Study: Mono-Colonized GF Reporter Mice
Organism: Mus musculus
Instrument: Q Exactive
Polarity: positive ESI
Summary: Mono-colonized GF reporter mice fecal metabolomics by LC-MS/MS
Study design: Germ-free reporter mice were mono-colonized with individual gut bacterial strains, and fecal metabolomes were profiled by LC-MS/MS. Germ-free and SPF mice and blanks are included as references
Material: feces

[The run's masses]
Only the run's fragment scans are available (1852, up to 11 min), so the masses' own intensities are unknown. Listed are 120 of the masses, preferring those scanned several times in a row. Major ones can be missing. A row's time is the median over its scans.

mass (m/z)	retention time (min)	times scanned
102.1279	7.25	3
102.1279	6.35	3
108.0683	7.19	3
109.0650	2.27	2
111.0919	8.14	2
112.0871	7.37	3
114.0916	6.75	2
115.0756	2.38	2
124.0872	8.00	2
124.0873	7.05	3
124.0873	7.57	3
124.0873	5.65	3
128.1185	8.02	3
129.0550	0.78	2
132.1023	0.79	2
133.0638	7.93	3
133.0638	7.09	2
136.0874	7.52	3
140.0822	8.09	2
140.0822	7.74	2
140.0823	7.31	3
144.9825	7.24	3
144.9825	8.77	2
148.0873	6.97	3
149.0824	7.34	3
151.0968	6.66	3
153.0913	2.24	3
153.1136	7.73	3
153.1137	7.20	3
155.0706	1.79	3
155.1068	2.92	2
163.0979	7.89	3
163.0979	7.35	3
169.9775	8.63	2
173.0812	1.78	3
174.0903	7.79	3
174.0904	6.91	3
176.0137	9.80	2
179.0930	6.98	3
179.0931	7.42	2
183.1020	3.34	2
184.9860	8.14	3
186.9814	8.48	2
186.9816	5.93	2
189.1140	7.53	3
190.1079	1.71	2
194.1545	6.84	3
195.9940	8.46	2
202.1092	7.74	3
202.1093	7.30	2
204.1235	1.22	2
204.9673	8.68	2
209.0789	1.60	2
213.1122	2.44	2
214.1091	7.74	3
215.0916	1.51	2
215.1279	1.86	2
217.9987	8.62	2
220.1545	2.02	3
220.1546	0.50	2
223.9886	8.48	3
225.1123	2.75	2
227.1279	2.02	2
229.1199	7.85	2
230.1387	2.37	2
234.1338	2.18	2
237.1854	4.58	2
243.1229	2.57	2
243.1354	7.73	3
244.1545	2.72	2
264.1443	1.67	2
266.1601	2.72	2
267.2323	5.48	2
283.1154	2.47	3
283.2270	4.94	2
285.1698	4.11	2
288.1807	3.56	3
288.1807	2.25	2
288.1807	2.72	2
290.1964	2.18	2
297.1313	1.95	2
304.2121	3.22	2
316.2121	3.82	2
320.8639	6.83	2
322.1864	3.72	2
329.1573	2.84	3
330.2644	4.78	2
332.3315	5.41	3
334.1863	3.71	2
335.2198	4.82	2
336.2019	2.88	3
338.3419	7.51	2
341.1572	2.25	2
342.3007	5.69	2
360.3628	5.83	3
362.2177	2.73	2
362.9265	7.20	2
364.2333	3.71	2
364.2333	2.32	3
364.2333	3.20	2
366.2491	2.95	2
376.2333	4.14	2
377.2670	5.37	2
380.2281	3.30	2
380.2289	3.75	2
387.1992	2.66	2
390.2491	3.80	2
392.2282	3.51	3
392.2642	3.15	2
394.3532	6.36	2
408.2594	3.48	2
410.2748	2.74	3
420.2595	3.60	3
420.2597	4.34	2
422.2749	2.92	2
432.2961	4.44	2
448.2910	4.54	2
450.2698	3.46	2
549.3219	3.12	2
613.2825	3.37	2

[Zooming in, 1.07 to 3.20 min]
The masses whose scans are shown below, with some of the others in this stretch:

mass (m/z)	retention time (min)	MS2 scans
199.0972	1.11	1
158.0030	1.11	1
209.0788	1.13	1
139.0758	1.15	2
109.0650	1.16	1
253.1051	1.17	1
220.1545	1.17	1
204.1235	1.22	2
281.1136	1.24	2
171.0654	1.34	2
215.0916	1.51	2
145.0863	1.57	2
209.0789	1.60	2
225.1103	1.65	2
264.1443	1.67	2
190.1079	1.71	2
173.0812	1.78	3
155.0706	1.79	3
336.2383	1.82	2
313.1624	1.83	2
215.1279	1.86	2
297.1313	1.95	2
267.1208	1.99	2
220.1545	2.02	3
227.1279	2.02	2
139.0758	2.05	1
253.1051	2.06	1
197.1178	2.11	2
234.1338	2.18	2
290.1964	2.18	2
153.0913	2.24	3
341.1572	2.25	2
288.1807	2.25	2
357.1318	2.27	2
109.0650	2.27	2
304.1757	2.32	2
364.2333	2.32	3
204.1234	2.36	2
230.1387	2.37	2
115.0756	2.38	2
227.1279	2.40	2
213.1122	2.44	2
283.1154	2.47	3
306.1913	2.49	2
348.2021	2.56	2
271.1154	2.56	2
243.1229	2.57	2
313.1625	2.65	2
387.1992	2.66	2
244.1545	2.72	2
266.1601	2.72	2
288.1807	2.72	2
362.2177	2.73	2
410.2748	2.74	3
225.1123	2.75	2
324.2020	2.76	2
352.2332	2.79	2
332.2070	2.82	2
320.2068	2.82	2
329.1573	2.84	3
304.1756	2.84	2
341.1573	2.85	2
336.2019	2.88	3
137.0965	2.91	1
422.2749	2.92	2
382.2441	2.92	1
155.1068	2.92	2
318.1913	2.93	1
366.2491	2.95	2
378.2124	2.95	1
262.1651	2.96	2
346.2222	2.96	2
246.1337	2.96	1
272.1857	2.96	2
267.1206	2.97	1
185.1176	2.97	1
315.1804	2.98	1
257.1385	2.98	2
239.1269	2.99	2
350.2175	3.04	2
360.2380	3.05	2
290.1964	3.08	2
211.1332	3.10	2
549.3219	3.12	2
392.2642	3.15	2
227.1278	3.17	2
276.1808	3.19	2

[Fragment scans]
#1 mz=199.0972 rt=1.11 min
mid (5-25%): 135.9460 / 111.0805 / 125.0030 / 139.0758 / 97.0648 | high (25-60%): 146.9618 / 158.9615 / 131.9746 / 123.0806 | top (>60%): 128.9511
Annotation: Ion formula C10H15O4+; adduct and structure open. This scan alone may not settle the call. Some main peaks are unassigned, so the spectrum may be mixed.

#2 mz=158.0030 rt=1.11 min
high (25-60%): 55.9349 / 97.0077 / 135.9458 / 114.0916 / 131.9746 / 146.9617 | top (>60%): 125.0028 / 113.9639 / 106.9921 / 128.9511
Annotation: Reads as iron adduct ion (FeC5H10O2+). This scan alone may not settle the call.

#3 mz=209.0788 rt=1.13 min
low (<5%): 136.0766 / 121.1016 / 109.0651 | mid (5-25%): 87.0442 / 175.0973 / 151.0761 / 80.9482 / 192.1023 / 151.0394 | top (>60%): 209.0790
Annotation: Tentative composition C9H14NaO4+. This scan alone may not settle the call.

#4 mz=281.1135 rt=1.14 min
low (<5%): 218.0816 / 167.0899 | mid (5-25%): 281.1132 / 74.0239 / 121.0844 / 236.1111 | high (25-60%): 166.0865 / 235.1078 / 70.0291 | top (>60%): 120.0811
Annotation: [M+H]+ of C13H16N2O5; best candidate, uncertain: beta-aspartyl-phenylalanine, NC(CC(=O)NC(Cc1ccccc1)C(=O)O)C(=O)O.
Possible structures for C13H16N2O5 [M+H]+ (probability): 0.62 beta-aspartyl-phenylalanine, NC(CC(=O)NC(Cc1ccccc1)C(=O)O)C(=O)O; 0.05 Asp-Phe, NC(CC(=O)O)C(=O)NC(Cc1ccccc1)C(=O)O; 0.33 none of these
Fragment ions: 70.0291 C3H4NO+; 74.0239 C2H4NO2+; 120.0811 C8H10N+; 166.0865 C9H12NO2+; 218.0816 C12H12NO3+; 235.1078 C12H15N2O3+; 281.1132 precursor

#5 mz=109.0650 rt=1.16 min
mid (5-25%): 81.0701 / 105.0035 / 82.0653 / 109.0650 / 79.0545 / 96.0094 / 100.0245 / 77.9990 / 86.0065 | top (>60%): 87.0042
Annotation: Ion formula C7H9O+; adduct and structure open. Another ion of the same compound would help confirm this. Some main peaks are unassigned, so the spectrum may be mixed.

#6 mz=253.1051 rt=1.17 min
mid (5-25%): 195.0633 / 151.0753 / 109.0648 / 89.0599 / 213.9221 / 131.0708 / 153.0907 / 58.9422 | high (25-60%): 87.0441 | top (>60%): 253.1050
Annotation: Likely formula C11H18O5 ([M+Na]+, ion C11H18NaO5+). Another ion of the same compound would help confirm this.
Fragment ions: 87.0441 C4H7O2+; 89.0599 C4H9O2+; 109.0648 C7H9O+; 131.0708 C6H11O3+; 151.0753 C9H11O2+; 153.0907 C9H13O2+; 195.0633 C8H12NaO4+; 253.1050 precursor

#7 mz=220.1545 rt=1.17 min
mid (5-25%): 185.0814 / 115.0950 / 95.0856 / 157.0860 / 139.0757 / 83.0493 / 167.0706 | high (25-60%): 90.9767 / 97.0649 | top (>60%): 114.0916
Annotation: Likely formula C10H21NO4 ([M+H]+, ion C10H22NO4+).
Fragment ions: 83.0493 C5H7O+; 95.0856 C7H11+; 97.0649 C6H9O+; 114.0916 C6H12NO+; 139.0757 C8H11O2+; 157.0860 C8H13O3+

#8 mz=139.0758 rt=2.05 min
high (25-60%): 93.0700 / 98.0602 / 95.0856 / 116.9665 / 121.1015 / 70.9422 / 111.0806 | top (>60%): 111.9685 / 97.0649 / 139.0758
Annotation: Ion formula C8H11O2+; adduct and structure open.

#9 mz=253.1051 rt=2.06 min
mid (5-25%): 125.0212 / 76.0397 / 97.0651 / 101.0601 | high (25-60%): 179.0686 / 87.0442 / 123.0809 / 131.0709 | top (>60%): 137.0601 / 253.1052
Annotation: Tentative composition C11H18NaO5+. This scan alone may not settle the call.
Fragment ions: 87.0442 C4H7O2+; 97.0651 C6H9O+; 101.0601 C5H9O2+; 125.0212 C4H6NaO3+; 131.0709 C6H11O3+; 137.0601 C8H9O2+; 179.0686 C8H12NaO3+; 253.1052 precursor

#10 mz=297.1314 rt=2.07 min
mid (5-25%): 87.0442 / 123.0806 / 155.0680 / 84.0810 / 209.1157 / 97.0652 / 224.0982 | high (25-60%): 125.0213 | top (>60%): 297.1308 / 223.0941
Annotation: Likely formula C13H22O6 ([M+Na]+, ion C13H22NaO6+).
Fragment ions: 87.0442 C4H7O2+; 97.0652 C6H9O+; 125.0213 C4H6NaO3+; 155.0680 C6H12NaO3+; 209.1157 C10H18NaO3+; 223.0941 C10H16NaO4+; 297.1308 precursor

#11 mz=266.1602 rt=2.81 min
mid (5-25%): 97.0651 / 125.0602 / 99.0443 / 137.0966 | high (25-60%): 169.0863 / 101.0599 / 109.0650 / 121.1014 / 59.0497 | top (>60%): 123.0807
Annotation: Tentative composition C11H24NO6+. Another ion of the same compound would help confirm this.
Fragment ions: 59.0497 C3H7O+; 97.0651 C6H9O+; 99.0443 C5H7O2+; 101.0599 C5H9O2+; 109.0650 C7H9O+; 125.0602 C7H9O2+; 137.0966 C9H13O+; 169.0863 C9H13O3+

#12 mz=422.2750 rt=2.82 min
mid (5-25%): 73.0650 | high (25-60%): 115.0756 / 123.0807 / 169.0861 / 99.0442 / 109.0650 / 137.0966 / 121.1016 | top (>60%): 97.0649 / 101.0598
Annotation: Likely formula C20H36O8 ([M+NH4]+, ion C20H40NO8+).
Fragment ions: 73.0650 C4H9O+; 97.0649 C6H9O+; 99.0442 C5H7O2+; 101.0598 C5H9O2+; 109.0650 C7H9O+; 115.0756 C6H11O2+; 137.0966 C9H13O+; 169.0861 C9H13O3+

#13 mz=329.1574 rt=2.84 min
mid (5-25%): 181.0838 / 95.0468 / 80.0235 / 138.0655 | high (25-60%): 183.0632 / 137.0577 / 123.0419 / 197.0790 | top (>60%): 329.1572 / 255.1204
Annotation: Likely formula C14H26O7 ([M+Na]+, ion C14H26NaO7+).
Fragment ions: 95.0468 C4H8NaO+; 123.0419 C5H8NaO2+; 137.0577 C6H10NaO2+; 181.0838 C8H14NaO3+; 183.0632 C7H12NaO4+; 197.0790 C8H14NaO4+; 255.1204 C11H20NaO5+; 329.1572 precursor

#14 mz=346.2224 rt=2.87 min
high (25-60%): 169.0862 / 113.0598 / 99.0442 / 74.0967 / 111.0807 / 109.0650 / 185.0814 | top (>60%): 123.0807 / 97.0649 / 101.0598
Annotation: Tentative composition C17H32NO6+. This scan alone may not settle the call.
Fragment ions: 74.0967 C4H12N+; 97.0649 C6H9O+; 99.0442 C5H7O2+; 101.0598 C5H9O2+; 109.0650 C7H9O+; 111.0807 C7H11O+; 113.0598 C6H9O2+; 169.0862 C9H13O3+; 185.0814 C9H13O4+

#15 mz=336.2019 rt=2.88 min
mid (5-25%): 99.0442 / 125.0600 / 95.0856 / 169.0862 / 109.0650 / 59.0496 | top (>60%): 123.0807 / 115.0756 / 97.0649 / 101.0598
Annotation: Likely formula C15H26O7 ([M+NH4]+, ion C15H30NO7+).
Fragment ions: 59.0496 C3H7O+; 95.0856 C7H11+; 97.0649 C6H9O+; 99.0442 C5H7O2+; 101.0598 C5H9O2+; 109.0650 C7H9O+; 115.0756 C6H11O2+; 125.0600 C7H9O2+; 169.0862 C9H13O3+

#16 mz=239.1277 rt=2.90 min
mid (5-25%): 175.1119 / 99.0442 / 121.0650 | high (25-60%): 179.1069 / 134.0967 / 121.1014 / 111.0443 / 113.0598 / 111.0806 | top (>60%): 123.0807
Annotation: Ion formula C13H19O4+; adduct and structure open.
Fragment ions: 99.0442 C5H7O2+; 111.0443 C6H7O2+; 111.0806 C7H11O+; 113.0598 C6H9O2+; 121.0650 C8H9O+; 175.1119 C12H15O+; 179.1069 C11H15O2+

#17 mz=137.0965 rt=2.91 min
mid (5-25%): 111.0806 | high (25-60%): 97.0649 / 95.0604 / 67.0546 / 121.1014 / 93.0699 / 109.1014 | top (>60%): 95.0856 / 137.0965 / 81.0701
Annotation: Ion formula C9H13O+; adduct and structure open.
Fragment ions: 67.0546 C5H7+; 81.0701 C6H9+; 93.0699 C7H9+; 95.0856 C7H11+; 97.0649 C6H9O+; 109.1014 C8H13+; 111.0806 C7H11O+; 137.0965 precursor

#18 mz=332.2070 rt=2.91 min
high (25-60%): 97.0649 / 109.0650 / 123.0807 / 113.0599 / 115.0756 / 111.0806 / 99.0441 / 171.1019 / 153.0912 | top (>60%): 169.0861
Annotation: Likely formula C16H26O6 ([M+NH4]+, ion C16H30NO6+).
Fragment ions: 97.0649 C6H9O+; 99.0441 C5H7O2+; 109.0650 C7H9O+; 111.0806 C7H11O+; 113.0599 C6H9O2+; 115.0756 C6H11O2+; 153.0912 C9H13O2+; 169.0861 C9H13O3+; 171.1019 C9H15O3+

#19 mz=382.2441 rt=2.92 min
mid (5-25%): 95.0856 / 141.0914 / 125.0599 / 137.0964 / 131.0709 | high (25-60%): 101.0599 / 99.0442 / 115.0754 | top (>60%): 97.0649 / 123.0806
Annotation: Likely formula C17H32O8 ([M+NH4]+, ion C17H36NO8+).
Fragment ions: 95.0856 C7H11+; 97.0649 C6H9O+; 99.0442 C5H7O2+; 101.0599 C5H9O2+; 115.0754 C6H11O2+; 125.0599 C7H9O2+; 131.0709 C6H11O3+; 137.0964 C9H13O+; 141.0914 C8H13O2+

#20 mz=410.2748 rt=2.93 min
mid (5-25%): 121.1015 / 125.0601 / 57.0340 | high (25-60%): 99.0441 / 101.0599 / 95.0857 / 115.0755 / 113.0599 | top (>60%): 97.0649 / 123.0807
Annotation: Likely formula C19H36O8 ([M+NH4]+, ion C19H40NO8+).
Fragment ions: 57.0340 C3H5O+; 95.0857 C7H11+; 97.0649 C6H9O+; 99.0441 C5H7O2+; 101.0599 C5H9O2+; 113.0599 C6H9O2+; 115.0755 C6H11O2+; 125.0601 C7H9O2+

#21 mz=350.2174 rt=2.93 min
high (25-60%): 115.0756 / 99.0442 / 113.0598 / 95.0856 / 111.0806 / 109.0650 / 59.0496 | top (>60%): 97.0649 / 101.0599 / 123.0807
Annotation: Likely formula C16H28O7 ([M+NH4]+, ion C16H32NO7+).
Fragment ions: 59.0496 C3H7O+; 95.0856 C7H11+; 97.0649 C6H9O+; 99.0442 C5H7O2+; 101.0599 C5H9O2+; 109.0650 C7H9O+; 111.0806 C7H11O+; 113.0598 C6H9O2+; 115.0756 C6H11O2+

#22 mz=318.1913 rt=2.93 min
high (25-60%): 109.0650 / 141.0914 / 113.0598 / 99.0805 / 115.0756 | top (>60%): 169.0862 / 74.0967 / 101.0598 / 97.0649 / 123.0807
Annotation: Ion formula C15H28NO6+; adduct and structure open.
Fragment ions: 97.0649 C6H9O+; 99.0805 C6H11O+; 101.0598 C5H9O2+; 109.0650 C7H9O+; 113.0598 C6H9O2+; 115.0756 C6H11O2+; 141.0914 C8H13O2+; 169.0862 C9H13O3+

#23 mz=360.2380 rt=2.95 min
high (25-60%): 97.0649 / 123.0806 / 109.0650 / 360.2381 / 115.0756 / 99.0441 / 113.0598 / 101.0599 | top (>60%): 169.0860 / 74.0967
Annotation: Ion formula C18H34NO6+; adduct and structure open. This scan alone may not settle the call.
Fragment ions: 97.0649 C6H9O+; 99.0441 C5H7O2+; 101.0599 C5H9O2+; 109.0650 C7H9O+; 113.0598 C6H9O2+; 115.0756 C6H11O2+; 169.0860 C9H13O3+; 360.2381 precursor

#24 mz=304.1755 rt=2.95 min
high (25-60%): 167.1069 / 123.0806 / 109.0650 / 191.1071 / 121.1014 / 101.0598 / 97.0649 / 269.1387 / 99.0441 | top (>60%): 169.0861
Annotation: Likely formula C14H22O6 ([M+NH4]+, ion C14H26NO6+).
Fragment ions: 97.0649 C6H9O+; 99.0441 C5H7O2+; 101.0598 C5H9O2+; 109.0650 C7H9O+; 167.1069 C10H15O2+; 169.0861 C9H13O3+; 191.1071 C12H15O2+; 269.1387 C14H21O5+

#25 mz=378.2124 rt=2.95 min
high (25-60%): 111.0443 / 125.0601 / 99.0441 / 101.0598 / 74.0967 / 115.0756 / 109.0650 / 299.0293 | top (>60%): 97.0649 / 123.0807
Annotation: Ion formula C17H32NO8+; adduct and structure open.
Fragment ions: 97.0649 C6H9O+; 99.0441 C5H7O2+; 101.0598 C5H9O2+; 109.0650 C7H9O+; 111.0443 C6H7O2+; 115.0756 C6H11O2+; 125.0601 C7H9O2+

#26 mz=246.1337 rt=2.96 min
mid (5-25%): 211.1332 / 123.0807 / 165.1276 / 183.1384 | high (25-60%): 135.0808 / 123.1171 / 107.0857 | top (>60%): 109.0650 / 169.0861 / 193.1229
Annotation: Likely formula C11H16O5 ([M+NH4]+, ion C11H20NO5+).
Fragment ions: 107.0857 C8H11+; 109.0650 C7H9O+; 123.1171 C9H15+; 135.0808 C9H11O+; 169.0861 C9H13O3+

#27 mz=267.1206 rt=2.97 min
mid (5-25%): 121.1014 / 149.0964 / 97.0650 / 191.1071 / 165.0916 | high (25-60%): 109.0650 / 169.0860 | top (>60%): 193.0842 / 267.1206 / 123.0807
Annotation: Likely formula C12H20O5 ([M+Na]+, ion C12H20NaO5+).
Fragment ions: 97.0650 C6H9O+; 109.0650 C7H9O+; 149.0964 C10H13O+; 165.0916 C10H13O2+; 169.0860 C9H13O3+; 191.1071 C12H15O2+; 193.0842 C9H14NaO3+; 267.1206 precursor

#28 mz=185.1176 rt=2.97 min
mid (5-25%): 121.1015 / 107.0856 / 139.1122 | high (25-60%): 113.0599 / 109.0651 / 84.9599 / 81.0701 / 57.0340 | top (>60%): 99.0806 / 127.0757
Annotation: Likely formula C10H16O3 ([M+H]+, ion C10H17O3+).
Fragment ions: 57.0340 C3H5O+; 81.0701 C6H9+; 99.0806 C6H11O+; 107.0856 C8H11+; 109.0651 C7H9O+; 113.0599 C6H9O2+; 127.0757 C7H11O2+; 139.1122 C9H15O+

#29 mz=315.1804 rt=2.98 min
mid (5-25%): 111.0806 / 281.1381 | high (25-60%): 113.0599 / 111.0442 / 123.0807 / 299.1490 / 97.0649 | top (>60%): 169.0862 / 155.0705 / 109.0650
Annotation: Tentative composition C16H27O6+.
Fragment ions: 97.0649 C6H9O+; 109.0650 C7H9O+; 111.0442 C6H7O2+; 111.0806 C7H11O+; 113.0599 C6H9O2+; 155.0705 C8H11O3+; 169.0862 C9H13O3+; 281.1381 C15H21O5+; 299.1490 C15H23O6+

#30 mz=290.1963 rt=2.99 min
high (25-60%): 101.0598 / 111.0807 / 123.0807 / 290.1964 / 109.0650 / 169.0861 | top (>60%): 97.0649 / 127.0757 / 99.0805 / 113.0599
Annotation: Likely formula C14H24O5 ([M+NH4]+, ion C14H28NO5+). This scan alone may not settle the call.
Fragment ions: 97.0649 C6H9O+; 99.0805 C6H11O+; 101.0598 C5H9O2+; 109.0650 C7H9O+; 111.0807 C7H11O+; 113.0599 C6H9O2+; 127.0757 C7H11O2+; 290.1964 precursor

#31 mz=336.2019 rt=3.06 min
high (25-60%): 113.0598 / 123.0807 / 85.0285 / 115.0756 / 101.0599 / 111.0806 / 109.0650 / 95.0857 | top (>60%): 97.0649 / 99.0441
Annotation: Likely formula C15H26O7 ([M+NH4]+, ion C15H30NO7+).
Fragment ions: 85.0285 C4H5O2+; 95.0857 C7H11+; 97.0649 C6H9O+; 99.0441 C5H7O2+; 101.0599 C5H9O2+; 109.0650 C7H9O+; 111.0806 C7H11O+; 113.0598 C6H9O2+; 115.0756 C6H11O2+

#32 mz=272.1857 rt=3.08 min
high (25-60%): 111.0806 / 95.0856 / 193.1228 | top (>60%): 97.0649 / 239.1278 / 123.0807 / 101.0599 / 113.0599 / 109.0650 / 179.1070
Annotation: Tentative composition C14H26NO4+. Another ion of the same compound would help confirm this.
Fragment ions: 95.0856 C7H11+; 97.0649 C6H9O+; 101.0599 C5H9O2+; 109.0650 C7H9O+; 111.0806 C7H11O+; 113.0599 C6H9O2+; 179.1070 C11H15O2+; 193.1228 C12H17O2+

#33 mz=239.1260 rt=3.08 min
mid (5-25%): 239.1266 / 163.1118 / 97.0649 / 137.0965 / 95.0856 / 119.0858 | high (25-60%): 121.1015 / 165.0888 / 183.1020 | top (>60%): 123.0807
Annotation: Likely formula C11H20O4 ([M+Na]+, ion C11H20NaO4+). This scan alone may not settle the call.
Fragment ions: 95.0856 C7H11+; 97.0649 C6H9O+; 119.0858 C9H11+; 137.0965 C9H13O+; 163.1118 C11H15O+; 165.0888 C8H14NaO2+; 183.1020 C10H15O3+; 239.1266 precursor

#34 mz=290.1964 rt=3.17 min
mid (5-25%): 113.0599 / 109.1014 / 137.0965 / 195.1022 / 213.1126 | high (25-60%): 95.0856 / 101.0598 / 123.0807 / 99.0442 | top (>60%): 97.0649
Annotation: Likely formula C14H24O5 ([M+NH4]+, ion C14H28NO5+). This scan alone may not settle the call.
Fragment ions: 95.0856 C7H11+; 97.0649 C6H9O+; 99.0442 C5H7O2+; 101.0598 C5H9O2+; 109.1014 C8H13+; 113.0599 C6H9O2+; 137.0965 C9H13O+; 195.1022 C11H15O3+; 213.1126 C11H17O4+

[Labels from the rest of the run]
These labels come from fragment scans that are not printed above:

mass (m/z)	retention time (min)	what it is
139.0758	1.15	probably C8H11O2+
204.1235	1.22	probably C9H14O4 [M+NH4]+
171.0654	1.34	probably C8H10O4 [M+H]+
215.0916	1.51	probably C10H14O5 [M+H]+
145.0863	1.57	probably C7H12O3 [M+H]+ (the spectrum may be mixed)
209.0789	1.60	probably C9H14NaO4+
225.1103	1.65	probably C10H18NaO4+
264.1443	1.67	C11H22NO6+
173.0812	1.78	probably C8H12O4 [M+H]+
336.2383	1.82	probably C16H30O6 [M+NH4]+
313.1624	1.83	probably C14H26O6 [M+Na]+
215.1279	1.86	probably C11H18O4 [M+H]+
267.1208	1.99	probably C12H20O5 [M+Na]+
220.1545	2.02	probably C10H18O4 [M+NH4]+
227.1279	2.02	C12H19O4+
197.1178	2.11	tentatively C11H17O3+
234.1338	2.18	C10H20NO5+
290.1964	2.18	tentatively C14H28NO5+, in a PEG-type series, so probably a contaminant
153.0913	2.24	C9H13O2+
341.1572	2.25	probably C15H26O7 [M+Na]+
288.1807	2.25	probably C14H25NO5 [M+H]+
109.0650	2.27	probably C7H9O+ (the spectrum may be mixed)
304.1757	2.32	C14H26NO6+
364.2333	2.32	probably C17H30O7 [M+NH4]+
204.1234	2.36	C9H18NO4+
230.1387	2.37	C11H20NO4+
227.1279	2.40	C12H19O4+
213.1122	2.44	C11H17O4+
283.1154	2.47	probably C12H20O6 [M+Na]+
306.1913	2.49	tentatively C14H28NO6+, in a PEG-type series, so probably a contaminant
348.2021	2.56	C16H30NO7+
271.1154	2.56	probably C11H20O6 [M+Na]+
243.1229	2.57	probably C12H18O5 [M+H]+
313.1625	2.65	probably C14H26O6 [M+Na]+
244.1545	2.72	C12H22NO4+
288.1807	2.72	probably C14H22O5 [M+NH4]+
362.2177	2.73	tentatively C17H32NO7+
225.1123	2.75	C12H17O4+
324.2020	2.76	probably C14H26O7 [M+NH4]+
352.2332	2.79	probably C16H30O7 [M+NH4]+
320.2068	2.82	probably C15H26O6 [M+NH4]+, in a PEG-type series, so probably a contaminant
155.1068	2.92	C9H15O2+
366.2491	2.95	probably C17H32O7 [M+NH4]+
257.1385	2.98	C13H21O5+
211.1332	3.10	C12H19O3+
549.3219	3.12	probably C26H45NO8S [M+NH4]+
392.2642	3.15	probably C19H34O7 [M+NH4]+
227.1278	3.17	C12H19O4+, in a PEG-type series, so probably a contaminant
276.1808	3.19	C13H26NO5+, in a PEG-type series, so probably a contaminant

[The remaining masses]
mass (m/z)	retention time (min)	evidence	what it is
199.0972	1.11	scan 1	probably C10H15O4+ (the spectrum may be mixed)
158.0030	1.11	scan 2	probably an iron adduct ion
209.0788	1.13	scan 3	tentatively C9H14NaO4+
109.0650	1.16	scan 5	probably C7H9O+ (the spectrum may be mixed)
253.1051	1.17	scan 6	probably C11H18O5 [M+Na]+
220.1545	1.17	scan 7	probably C10H21NO4 [M+H]+
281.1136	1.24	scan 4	tentatively beta-aspartyl-phenylalanine, C13H16N2O5 [M+H]+
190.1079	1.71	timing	probably [M+NH4]+ of the molecule that gives 173.0812 (C8H12O4)
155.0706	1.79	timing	probably [M+H-H2O]+ of the molecule that gives 173.0812 (C8H12O4)
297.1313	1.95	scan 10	probably C13H22O6 [M+Na]+
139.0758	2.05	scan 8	probably C8H11O2+
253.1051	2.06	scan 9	tentatively C11H18NaO5+
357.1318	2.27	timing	probably [M+K]+ of the molecule that gives 341.1572 (C15H26O7)
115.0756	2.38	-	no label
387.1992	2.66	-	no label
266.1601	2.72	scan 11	tentatively C11H24NO6+
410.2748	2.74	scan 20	probably C19H36O8 [M+NH4]+
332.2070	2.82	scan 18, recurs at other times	probably C16H26O6 [M+NH4]+ (perhaps background, or a peak's tail)
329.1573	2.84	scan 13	probably C14H26O7 [M+Na]+
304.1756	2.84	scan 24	probably C14H22O6 [M+NH4]+
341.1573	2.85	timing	probably [M+Na]+ of the molecule that gives 336.2019 (C15H26O7)
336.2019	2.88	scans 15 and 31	probably C15H26O7 [M+NH4]+
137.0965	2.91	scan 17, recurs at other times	C9H13O+ (perhaps background, or a peak's tail)
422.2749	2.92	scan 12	probably C20H36O8 [M+NH4]+, in a PEG-type series, so probably a contaminant
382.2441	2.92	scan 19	probably C17H32O8 [M+NH4]+
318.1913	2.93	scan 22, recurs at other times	C15H28NO6+ (perhaps background, or a peak's tail)
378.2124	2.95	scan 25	C17H32NO8+
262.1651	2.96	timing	probably [M+NH4]+ of the molecule that gives 267.1206 (C12H20O5)
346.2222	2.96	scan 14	tentatively C17H32NO6+
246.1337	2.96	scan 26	probably C11H16O5 [M+NH4]+
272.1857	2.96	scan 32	tentatively C14H26NO4+, in a PEG-type series, so probably a contaminant
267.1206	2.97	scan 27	probably C12H20O5 [M+Na]+
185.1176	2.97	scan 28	probably C10H16O3 [M+H]+
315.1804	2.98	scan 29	tentatively C16H27O6+, in a PEG-type series, so probably a contaminant
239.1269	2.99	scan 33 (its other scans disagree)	probably C11H20O4 [M+Na]+
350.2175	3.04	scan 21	probably C16H28O7 [M+NH4]+, in a PEG-type series, so probably a contaminant
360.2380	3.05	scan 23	probably C18H34NO6+, in a PEG-type series, so probably a contaminant
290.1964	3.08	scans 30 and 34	probably C14H24O5 [M+NH4]+

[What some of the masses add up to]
- At 1.78 min, 3 masses probably come from one molecule, C8H12O4: 173.0812 [M+H]+, 190.1079 [M+NH4]+ and 155.0706 [M+H-H2O]+.
- At 2.25 min, 2 masses probably come from one molecule, C15H26O7: 341.1572 [M+Na]+ and 357.1318 [M+K]+.
- At 2.88 min, 2 masses probably come from one molecule, C15H26O7: 336.2019 [M+NH4]+ and 341.1573 [M+Na]+.
- At 2.97 min, 2 masses probably come from one molecule, C12H20O5: 267.1206 [M+Na]+ and 262.1651 [M+NH4]+.